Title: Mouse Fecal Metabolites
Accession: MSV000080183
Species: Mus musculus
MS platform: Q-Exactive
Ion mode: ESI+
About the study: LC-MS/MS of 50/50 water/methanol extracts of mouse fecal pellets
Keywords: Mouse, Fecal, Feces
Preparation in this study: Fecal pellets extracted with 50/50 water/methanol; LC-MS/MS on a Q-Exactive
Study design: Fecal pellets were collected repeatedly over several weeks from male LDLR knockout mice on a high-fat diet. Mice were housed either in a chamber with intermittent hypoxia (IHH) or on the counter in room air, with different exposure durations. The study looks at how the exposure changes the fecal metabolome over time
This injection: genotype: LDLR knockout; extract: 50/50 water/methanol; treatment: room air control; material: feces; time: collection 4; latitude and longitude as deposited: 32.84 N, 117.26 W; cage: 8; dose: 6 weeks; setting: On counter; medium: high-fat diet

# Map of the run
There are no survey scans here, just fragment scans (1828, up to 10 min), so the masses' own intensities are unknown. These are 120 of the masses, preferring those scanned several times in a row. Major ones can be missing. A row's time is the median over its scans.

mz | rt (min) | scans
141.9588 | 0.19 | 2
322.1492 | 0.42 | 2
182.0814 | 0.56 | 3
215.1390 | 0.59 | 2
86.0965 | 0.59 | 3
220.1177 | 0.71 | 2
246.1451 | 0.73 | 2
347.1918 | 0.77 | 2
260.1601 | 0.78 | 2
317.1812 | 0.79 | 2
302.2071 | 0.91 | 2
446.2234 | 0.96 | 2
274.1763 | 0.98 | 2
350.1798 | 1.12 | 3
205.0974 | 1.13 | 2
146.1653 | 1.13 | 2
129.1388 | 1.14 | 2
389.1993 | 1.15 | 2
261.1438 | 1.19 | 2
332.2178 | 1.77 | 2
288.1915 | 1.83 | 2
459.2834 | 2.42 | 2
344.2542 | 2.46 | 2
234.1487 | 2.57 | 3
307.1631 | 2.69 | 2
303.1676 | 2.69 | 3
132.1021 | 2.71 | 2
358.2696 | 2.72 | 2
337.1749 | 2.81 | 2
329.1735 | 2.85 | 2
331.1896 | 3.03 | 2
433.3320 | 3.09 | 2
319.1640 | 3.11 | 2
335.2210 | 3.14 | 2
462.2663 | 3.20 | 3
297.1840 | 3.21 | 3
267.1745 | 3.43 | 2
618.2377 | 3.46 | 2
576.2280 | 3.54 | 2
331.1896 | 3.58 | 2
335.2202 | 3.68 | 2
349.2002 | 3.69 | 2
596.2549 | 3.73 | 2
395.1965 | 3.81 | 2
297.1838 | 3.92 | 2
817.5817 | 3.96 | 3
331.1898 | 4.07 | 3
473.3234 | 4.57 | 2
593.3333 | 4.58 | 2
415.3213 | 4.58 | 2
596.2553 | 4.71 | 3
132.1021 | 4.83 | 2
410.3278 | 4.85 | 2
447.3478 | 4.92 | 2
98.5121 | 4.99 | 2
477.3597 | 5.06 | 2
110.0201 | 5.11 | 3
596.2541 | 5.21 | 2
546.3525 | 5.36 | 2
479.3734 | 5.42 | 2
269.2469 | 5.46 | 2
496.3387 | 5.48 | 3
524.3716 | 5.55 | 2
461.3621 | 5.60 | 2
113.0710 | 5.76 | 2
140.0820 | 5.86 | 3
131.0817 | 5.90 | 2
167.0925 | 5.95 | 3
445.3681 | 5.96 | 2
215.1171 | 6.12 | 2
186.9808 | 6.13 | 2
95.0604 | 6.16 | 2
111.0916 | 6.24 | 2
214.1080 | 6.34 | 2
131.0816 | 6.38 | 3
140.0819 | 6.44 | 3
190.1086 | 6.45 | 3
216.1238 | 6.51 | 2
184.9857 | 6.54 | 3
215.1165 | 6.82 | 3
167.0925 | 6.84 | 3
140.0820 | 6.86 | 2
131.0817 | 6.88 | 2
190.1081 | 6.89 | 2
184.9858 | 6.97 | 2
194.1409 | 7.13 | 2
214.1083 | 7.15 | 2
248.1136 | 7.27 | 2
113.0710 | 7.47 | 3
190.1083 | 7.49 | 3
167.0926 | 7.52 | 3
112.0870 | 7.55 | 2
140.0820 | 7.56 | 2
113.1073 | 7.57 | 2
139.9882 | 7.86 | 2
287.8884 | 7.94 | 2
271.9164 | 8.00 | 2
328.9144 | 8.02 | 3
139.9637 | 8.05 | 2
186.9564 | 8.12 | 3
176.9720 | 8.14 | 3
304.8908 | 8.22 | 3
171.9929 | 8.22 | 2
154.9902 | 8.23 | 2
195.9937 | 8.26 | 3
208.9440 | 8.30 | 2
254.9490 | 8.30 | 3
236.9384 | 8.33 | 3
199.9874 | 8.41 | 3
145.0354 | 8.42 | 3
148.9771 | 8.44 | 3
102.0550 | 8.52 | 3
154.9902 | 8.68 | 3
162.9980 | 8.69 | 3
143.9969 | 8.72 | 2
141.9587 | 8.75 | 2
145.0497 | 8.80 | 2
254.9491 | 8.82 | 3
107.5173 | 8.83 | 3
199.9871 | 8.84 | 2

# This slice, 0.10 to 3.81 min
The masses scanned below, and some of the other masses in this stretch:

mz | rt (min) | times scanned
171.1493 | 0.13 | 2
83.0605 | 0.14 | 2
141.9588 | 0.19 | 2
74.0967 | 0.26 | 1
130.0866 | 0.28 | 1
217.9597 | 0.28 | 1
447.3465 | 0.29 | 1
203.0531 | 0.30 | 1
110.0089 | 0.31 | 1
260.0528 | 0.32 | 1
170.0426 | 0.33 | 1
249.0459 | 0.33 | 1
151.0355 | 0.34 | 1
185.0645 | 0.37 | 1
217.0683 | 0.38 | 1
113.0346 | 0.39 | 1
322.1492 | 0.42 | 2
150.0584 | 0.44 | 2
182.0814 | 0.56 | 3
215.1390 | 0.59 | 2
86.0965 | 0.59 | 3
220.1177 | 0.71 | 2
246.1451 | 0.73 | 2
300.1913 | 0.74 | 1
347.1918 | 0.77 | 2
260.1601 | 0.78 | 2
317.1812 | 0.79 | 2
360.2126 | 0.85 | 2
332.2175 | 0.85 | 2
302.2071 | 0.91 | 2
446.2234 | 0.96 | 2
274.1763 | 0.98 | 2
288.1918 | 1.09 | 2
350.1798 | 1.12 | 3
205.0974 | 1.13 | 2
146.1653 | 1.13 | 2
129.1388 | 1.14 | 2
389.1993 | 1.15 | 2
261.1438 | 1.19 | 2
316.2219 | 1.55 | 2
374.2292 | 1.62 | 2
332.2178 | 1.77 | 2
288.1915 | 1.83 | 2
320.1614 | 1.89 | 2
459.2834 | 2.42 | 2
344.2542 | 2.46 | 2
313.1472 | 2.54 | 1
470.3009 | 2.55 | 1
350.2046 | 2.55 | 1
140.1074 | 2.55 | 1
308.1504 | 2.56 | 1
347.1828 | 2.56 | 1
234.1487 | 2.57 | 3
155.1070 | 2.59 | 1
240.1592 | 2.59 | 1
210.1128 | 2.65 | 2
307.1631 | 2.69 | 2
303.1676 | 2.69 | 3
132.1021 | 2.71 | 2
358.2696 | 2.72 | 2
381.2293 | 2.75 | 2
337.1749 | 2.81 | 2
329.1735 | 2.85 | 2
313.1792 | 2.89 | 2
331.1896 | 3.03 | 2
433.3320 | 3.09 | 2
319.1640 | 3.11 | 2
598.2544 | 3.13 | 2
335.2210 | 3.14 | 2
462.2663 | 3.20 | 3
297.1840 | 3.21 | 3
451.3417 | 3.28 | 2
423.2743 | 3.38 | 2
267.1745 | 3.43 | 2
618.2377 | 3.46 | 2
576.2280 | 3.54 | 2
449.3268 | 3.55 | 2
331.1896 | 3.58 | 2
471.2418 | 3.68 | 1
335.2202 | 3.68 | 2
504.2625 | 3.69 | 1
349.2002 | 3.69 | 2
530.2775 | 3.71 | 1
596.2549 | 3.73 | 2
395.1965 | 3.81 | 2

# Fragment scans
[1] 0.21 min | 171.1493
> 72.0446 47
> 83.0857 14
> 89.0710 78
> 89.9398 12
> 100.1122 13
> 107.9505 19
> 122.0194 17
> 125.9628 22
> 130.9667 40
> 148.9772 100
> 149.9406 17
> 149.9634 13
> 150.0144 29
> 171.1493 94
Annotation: Best ion formula, uncertain: C9H19N2O+. Much of the strong signal is not assigned to this ion.

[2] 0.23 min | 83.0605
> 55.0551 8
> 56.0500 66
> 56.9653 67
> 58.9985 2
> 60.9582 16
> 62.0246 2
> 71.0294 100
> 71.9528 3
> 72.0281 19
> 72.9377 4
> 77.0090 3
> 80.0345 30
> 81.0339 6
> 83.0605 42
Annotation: Composition C4H7N2+; not identified further. A better scan would help confirm this. Much of the strong signal is not assigned to this ion.

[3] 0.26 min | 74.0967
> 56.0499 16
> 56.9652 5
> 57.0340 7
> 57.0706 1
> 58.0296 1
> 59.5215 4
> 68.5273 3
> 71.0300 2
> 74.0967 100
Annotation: Best ion formula, uncertain: C4H12N+.

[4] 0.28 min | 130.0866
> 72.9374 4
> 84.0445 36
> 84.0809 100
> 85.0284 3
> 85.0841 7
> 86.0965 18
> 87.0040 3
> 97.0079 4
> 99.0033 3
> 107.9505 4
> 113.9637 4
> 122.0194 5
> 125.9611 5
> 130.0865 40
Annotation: Composition C6H12NO2+; not identified further. A better scan would help confirm this. (p = 0.93).
Fragment ions: 130.0865 = C6H12NO2+ precursor | 86.0965 = C5H12N+ | 84.0809 = C5H10N+ | 84.0445 = C4H6NO+

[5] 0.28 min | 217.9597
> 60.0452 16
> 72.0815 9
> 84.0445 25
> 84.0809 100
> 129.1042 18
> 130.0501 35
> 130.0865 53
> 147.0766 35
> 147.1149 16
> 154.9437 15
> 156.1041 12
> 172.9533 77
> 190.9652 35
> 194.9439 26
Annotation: Likely inorganic or metal-containing ion. A better scan would help confirm this. (p = 0.78)

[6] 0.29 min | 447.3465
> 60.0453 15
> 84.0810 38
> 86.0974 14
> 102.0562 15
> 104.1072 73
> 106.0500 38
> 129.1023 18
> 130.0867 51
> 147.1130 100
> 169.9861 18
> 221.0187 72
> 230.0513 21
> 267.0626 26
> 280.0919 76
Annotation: Low-mass fragments fit 106.0500 C3H8NO3+, 104.1072 C5H14NO+, 102.0562 C4H8NO2+, 86.0974 C5H12N+, 84.0810 C5H10N+, 60.0453 C2H6NO+. Often a marker: 104.1072 (choline), 84.0810 (lysine or pipecolate immonium); isomers are possible. No formula scored well. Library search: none.

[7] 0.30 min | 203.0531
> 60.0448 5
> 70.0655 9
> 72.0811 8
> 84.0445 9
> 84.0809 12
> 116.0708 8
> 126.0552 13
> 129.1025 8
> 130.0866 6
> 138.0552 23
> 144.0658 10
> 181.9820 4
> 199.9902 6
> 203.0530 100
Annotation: Low-mass fragments fit 84.0445 C4H6NO+, 60.0448 C2H6NO+. Often a marker: 84.0445 (glutamate or glutamine fragment); isomers are possible. No formula scored well. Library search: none.

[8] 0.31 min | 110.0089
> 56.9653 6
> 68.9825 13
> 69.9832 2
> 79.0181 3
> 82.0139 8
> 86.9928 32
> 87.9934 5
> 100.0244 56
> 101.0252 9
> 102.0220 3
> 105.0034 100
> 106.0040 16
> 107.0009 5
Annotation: Reads as magnesium adduct ion (MgC3H4NO2+). (p = 0.96)

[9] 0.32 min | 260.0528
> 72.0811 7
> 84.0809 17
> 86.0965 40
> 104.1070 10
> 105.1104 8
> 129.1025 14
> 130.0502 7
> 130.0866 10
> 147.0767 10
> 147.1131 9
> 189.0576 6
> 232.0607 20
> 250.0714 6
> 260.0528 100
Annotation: Best ion formula, uncertain: C8H15KNO6+. Another ion of the same compound would help confirm this. (p = 0.63).
Fragment ions: 260.0528 = C8H15KNO6+ precursor | 130.0866 = C6H12NO2+ | 130.0502 = C5H8NO3+ | 104.1070 = C5H14NO+ | 86.0965 = C5H12N+ | 84.0809 = C5H10N+ | 72.0811 = C4H10N+

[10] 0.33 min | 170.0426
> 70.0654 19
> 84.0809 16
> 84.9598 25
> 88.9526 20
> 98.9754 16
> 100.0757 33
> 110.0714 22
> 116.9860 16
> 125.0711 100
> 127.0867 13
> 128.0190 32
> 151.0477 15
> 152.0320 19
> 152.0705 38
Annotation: Best ion formula, uncertain: C5H9NNaO4+. Much of the strong signal is not assigned to this ion.

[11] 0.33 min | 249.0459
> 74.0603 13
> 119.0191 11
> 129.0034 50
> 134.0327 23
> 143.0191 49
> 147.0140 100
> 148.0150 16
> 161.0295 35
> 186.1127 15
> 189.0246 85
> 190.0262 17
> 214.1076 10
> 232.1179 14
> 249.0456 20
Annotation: Precursor loses C2H4O2 to 189.0246. Formula candidates: C6H9N4O7+, score 0.13. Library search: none.

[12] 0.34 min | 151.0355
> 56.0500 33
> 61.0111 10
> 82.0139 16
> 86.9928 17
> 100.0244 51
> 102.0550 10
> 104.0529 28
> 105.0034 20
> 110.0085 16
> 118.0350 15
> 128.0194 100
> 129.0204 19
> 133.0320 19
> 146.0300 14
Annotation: Reads as magnesium adduct ion (MgC5H7N2O2+). A better scan would help confirm this. (p = 0.77)

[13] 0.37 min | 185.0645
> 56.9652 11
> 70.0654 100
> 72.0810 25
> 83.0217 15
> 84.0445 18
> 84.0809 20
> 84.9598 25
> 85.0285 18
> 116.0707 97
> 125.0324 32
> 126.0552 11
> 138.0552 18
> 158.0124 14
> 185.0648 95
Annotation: Low-mass fragments fit 116.0707 C5H10NO2+, 85.0285 C4H5O2+. No formula scored well. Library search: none.

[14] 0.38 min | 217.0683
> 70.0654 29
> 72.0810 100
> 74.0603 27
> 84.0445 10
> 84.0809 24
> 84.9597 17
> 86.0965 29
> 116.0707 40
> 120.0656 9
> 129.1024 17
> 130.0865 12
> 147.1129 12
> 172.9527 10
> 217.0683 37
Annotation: Low-mass fragments fit 84.0445 C4H6NO+, 74.0603 C3H8NO+, 70.0654 C4H8N+. Often a marker: 70.0654 (proline immonium); isomers are possible. No formula scored well. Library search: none.

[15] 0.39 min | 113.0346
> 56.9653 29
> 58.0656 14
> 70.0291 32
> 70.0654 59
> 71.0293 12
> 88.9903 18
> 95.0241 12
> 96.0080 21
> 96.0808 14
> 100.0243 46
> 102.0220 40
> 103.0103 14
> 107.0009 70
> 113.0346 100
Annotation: C4H5N2O2+; most likely C4H4N2O2 as [M+H]+. No structure assigned. Much of the strong signal is not assigned to this ion.

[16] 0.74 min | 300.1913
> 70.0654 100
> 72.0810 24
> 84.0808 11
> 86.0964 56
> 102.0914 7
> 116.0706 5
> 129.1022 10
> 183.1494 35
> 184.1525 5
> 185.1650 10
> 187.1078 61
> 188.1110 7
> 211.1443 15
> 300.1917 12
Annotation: C14H26N3O4+; most likely C14H25N3O4 as [M+H]+. No structure assigned. (p = 0.96).
Fragment ions: 300.1917 = C14H26N3O4+ precursor | 211.1443 = C11H19N2O2+ | 187.1078 = C8H15N2O3+ | 185.1650 = C10H21N2O+ | 183.1494 = C10H19N2O+ | 129.1022 = C6H13N2O+ | 116.0706 = C5H10NO2+ | 102.0914 = C5H12NO+ | 86.0964 = C5H12N+ | 84.0808 = C5H10N+ | 72.0810 = C4H10N+ | 70.0654 = C4H8N+
Chance of each structure for C14H25N3O4 [M+H]+: Ile-Pro-Ala, CCC(C)C(N)C(=O)N1CCCC1C(=O)NC(C)C(=O)O, p=0.16 | Leu-Pro-Ala, CC(C)CC(N)C(=O)N1CCCC1C(=O)NC(C)C(=O)O, p=0.11 | not listed, p=0.73

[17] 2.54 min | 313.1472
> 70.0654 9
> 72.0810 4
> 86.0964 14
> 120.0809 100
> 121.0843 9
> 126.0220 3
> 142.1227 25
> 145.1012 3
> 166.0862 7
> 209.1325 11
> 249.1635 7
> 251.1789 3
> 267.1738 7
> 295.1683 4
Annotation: Low-mass fragments fit 120.0809 C8H10N+, 86.0964 C5H12N+, 70.0654 C4H8N+. Often a marker: 120.0809 (phenylalanine immonium); isomers are possible. No formula scored well. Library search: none.

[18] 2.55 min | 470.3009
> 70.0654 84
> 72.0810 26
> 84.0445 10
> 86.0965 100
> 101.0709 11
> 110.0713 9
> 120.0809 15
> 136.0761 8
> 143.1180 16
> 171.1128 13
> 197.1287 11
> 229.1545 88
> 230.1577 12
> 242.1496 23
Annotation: Low-mass fragments fit 120.0809 C8H10N+, 101.0709 C4H9N2O+, 86.0965 C5H12N+, 84.0445 C4H6NO+, 72.0810 C4H10N+, 70.0654 C4H8N+. Often a marker: 86.0965 (leucine or isoleucine immonium), 70.0654 (proline immonium); isomers are possible. Formula candidates: C27H40N3O4+, score 0.11. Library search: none.

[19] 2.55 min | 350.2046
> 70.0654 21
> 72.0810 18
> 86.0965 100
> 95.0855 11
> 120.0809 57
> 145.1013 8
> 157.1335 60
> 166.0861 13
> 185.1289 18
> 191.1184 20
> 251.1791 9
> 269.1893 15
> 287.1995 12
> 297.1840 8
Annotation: C18H28N3O4+; most likely C18H27N3O4 as [M+H]+. No structure assigned. (p = 0.97). Class: Polypeptides.
Fragment ions: 287.1995 = C17H25N3O+• | 269.1893 = C17H23N3+• | 191.1184 = C11H15N2O+ | 185.1289 = C9H17N2O2+ | 166.0861 = C9H12NO2+ | 157.1335 = C8H17N2O+ | 145.1013 = C11H13+ | 120.0809 = C8H10N+ | 95.0855 = C7H11+ | 86.0965 = C5H12N+ | 72.0810 = C4H10N+ | 70.0654 = C4H8N+
Chance of each structure for C18H27N3O4 [M+H]+: Ala-Ile-Phe, CCC(C)C(NC(=O)C(C)N)C(=O)NC(Cc1ccccc1)C(=O)O, p=0.08 | Leu-Ala-Phe, CC(C)CC(N)C(=O)NC(C)C(=O)NC(Cc1ccccc1)C(=O)O, p=0.05 | not listed, p=0.87

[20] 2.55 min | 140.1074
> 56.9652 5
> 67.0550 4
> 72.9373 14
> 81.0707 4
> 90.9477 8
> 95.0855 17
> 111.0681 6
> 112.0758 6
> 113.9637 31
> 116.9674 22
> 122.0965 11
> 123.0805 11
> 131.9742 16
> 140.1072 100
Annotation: Best ion formula, uncertain: C8H14NO+.

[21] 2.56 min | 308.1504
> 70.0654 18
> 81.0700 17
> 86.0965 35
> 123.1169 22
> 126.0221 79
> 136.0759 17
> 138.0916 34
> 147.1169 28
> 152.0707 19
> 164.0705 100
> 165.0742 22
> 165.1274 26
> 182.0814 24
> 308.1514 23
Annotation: C13H26NO5S+; most likely C13H25NO5S as [M+H]+. No structure assigned. (p = 0.83).
Fragment ions: 308.1514 = C13H26NO5S+ precursor | 165.1274 = C11H17O+ | 164.0705 = C9H10NO2+ | 152.0707 = C8H10NO2+ | 147.1169 = C11H15+ | 138.0916 = C8H12NO+ | 136.0759 = C8H10NO+ | 126.0221 = C2H8NO3S+ | 123.1169 = C9H15+ | 86.0965 = C5H12N+ | 81.0700 = C6H9+ | 70.0654 = C4H8N+

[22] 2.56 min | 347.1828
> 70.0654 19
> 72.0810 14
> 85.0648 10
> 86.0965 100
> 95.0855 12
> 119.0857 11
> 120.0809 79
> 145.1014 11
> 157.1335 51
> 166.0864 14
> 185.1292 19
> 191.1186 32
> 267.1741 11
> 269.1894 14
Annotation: Precursor loses C6H10O5 to 185.1292. Low-mass fragments fit 145.1014 C11H13+, 120.0809 C8H10N+, 119.0857 C9H11+, 95.0855 C7H11+, 86.0965 C5H12N+, 72.0810 C4H10N+, 70.0654 C4H8N+. Often a marker: 120.0809 (phenylalanine immonium), 86.0965 (leucine or isoleucine immonium), 70.0654 (proline immonium); isomers are possible. No formula scored well. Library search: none.

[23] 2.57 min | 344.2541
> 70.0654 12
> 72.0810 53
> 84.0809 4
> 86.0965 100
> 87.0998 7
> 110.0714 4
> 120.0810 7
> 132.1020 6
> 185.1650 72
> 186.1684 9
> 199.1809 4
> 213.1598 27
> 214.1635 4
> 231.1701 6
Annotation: C17H34N3O4+; most likely C17H33N3O4 as [M+H]+. No structure assigned. (p = 0.97). Class: Polypeptides.
Fragment ions: 231.1701 = C11H23N2O3+ | 213.1598 = C11H21N2O2+ | 185.1650 = C10H21N2O+ | 132.1020 = C6H14NO2+ | 120.0810 = C8H10N+ | 86.0965 = C5H12N+ | 84.0809 = C5H10N+ | 72.0810 = C4H10N+ | 70.0654 = C4H8N+
Chance of each structure for C17H33N3O4 [M+H]+: Val-Ile-Ile, CCC(C)C(NC(=O)C(NC(=O)C(N)C(C)C)C(C)CC)C(=O)O, p=0.06 | Val-Ile-Leu, CCC(C)C(NC(=O)C(N)C(C)C)C(=O)NC(CC(C)C)C(=O)O, p=0.04 | Val-Leu-Ile, CCC(C)C(NC(=O)C(CC(C)C)NC(=O)C(N)C(C)C)C(=O)O, p=0.03 | not listed, p=0.87

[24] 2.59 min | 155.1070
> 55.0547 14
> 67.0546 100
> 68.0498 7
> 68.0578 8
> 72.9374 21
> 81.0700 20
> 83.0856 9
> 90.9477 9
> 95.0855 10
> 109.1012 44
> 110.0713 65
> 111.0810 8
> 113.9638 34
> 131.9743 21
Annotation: C9H15O2+; most likely C9H14O2 as [M+H]+. No structure assigned. (p = 0.85).
Fragment ions: 111.0810 = C7H11O+ | 109.1012 = C8H13+ | 95.0855 = C7H11+ | 83.0856 = C6H11+ | 81.0700 = C6H9+ | 67.0546 = C5H7+ | 55.0547 = C4H7+

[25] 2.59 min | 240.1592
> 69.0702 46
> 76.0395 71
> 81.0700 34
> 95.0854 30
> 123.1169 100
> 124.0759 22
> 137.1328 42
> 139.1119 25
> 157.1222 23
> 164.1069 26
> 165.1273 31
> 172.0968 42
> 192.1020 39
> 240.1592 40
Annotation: C13H22NO3+; most likely C13H21NO3 as [M+H]+. No structure assigned. (p = 0.72). Class: Carboxylic acids and derivatives.
Fragment ions: 240.1592 = C13H22NO3+ precursor | 192.1020 = C11H14NO2+ | 172.0968 = C8H14NO3+ | 165.1273 = C11H17O+ | 164.1069 = C10H14NO+ | 157.1222 = C9H17O2+ | 139.1119 = C9H15O+ | 137.1328 = C10H17+ | 124.0759 = C7H10NO+ | 123.1169 = C9H15+ | 95.0854 = C7H11+ | 81.0700 = C6H9+ | 76.0395 = C2H6NO2+ | 69.0702 = C5H9+
Chance of each structure for C13H21NO3 [M+H]+: CC(C)=CCCC(C)=CCC(=O)NCC(=O)O (in silico), p=0.10 | C=C(C)C(CC=C(C)C)CC(=O)NCC(=O)O (in silico), p=0.04 | not listed, p=0.86

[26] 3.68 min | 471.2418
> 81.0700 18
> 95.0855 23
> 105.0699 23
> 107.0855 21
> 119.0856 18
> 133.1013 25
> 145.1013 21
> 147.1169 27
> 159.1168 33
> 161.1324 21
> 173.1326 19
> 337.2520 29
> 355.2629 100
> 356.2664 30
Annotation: Best ion formula, uncertain: C24H39O7S+. (p = 0.74). Class: Steroids and steroid derivatives.
Fragment ions: 173.1326 = C13H17+ | 161.1324 = C12H17+ | 159.1168 = C12H15+ | 147.1169 = C11H15+ | 145.1013 = C11H13+ | 133.1013 = C10H13+ | 119.0856 = C9H11+ | 107.0855 = C8H11+ | 105.0699 = C8H9+ | 95.0855 = C7H11+ | 81.0700 = C6H9+

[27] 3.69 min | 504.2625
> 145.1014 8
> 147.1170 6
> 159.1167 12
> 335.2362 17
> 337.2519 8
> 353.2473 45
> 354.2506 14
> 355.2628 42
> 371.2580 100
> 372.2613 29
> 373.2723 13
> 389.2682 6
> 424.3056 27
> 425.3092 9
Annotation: Composition C24H42NO8S+; not identified further. A better scan would help confirm this.

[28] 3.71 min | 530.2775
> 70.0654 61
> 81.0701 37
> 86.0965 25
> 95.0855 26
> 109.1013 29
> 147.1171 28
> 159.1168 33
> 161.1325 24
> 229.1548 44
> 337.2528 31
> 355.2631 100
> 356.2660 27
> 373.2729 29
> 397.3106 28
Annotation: Best ion formula, uncertain: C22H44NO13+. This spectrum alone may not be enough to confirm it.

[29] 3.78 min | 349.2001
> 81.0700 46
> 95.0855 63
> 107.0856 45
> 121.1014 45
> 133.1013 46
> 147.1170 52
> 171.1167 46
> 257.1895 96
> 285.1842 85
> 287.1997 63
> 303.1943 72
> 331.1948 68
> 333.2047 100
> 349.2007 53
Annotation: C20H29O5+; most likely C20H28O5 as [M+H]+. No structure assigned. (p = 0.82).
Fragment ions: 349.2007 = C20H29O5+ precursor | 303.1943 = C19H27O3+ | 287.1997 = C19H27O2+ | 285.1842 = C19H25O2+ | 257.1895 = C18H25O+ | 171.1167 = C13H15+ | 147.1170 = C11H15+ | 133.1013 = C10H13+ | 121.1014 = C9H13+ | 107.0856 = C8H11+ | 95.0855 = C7H11+ | 81.0700 = C6H9+

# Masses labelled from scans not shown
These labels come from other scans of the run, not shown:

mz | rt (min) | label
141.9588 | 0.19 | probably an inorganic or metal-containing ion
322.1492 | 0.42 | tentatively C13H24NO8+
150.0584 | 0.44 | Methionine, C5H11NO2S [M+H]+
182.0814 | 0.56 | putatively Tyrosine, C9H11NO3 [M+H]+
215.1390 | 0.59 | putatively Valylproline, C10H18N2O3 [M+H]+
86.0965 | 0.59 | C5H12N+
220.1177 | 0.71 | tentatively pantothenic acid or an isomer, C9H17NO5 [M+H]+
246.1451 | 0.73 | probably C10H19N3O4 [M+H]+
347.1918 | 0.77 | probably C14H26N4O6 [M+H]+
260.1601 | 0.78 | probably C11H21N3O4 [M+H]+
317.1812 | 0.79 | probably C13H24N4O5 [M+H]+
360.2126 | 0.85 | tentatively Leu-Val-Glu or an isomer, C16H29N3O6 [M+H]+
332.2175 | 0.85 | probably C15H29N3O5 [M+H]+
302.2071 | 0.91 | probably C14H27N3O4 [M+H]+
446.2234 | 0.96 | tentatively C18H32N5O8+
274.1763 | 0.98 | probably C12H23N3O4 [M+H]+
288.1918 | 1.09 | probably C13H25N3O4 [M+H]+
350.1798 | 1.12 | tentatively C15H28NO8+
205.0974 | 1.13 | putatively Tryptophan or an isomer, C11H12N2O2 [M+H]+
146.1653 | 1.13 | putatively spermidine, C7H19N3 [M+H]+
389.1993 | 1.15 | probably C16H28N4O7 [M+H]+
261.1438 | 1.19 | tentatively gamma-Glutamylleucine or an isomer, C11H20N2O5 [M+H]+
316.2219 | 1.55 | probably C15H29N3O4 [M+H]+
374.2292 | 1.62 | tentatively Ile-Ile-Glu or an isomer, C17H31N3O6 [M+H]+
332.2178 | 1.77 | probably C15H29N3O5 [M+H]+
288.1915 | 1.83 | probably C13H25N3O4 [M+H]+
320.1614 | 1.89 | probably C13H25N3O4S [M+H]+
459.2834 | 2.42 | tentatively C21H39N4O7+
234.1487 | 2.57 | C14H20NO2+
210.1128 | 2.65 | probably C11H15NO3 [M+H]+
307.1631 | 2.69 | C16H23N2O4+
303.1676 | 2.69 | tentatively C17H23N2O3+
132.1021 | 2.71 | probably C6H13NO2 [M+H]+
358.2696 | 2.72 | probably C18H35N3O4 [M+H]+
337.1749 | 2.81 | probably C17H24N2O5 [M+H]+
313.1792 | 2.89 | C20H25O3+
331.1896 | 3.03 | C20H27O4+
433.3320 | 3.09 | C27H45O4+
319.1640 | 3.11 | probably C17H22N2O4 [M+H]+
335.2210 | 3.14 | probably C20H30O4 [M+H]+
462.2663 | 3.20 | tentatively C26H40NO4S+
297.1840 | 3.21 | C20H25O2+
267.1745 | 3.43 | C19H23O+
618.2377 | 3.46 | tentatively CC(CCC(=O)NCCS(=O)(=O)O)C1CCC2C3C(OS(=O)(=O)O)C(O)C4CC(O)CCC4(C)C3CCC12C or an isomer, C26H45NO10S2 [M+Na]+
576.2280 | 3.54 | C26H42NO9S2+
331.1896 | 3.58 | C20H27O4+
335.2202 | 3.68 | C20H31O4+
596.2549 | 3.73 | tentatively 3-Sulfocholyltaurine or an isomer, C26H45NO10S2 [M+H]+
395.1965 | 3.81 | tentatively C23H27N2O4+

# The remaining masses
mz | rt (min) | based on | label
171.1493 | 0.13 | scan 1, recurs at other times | tentatively C9H19N2O+ (the spectrum may be mixed) (perhaps background, or a peak's tail)
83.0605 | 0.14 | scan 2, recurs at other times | probably C4H7N2+ (the spectrum may be mixed) (perhaps background, or a peak's tail)
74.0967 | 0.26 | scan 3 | tentatively C4H12N+
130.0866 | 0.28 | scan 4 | probably C6H12NO2+
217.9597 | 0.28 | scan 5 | probably an inorganic or metal-containing ion
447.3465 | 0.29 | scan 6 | unassigned
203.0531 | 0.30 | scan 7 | unassigned
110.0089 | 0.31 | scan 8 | probably a magnesium adduct ion
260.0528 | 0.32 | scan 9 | tentatively C8H15KNO6+
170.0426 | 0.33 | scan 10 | tentatively C5H9NNaO4+ (the spectrum may be mixed)
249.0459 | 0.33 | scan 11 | unassigned
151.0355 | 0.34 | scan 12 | probably a magnesium adduct ion
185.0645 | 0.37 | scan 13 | unassigned
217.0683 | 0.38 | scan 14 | unassigned
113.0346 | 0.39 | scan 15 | probably C4H4N2O2 [M+H]+ (the spectrum may be mixed)
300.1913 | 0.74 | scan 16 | probably C14H25N3O4 [M+H]+
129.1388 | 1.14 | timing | probably [M+H-NH3]+ of the molecule that gives 146.1653 (putatively spermidine)
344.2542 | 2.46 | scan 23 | probably C17H33N3O4 [M+H]+
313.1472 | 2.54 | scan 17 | unassigned
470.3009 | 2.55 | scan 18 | unassigned
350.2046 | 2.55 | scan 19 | probably C18H27N3O4 [M+H]+
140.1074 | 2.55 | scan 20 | tentatively C8H14NO+
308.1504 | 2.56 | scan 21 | probably C13H25NO5S [M+H]+
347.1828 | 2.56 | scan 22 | unassigned
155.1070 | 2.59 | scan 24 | probably C9H14O2 [M+H]+
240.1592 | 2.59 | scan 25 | probably C13H21NO3 [M+H]+
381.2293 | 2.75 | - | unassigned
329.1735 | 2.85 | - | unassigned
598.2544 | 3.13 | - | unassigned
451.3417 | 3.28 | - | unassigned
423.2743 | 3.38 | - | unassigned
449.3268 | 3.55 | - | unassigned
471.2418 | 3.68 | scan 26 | tentatively C24H39O7S+
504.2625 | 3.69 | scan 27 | probably C24H42NO8S+
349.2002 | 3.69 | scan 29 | probably C20H28O5 [M+H]+
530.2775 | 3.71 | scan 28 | tentatively C22H44NO13+

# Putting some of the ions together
- At 1.13 min, 2 masses probably come from one molecule, putatively spermidine (C7H19N3): 146.1653 [M+H]+ and 129.1388 [M+H-NH3]+.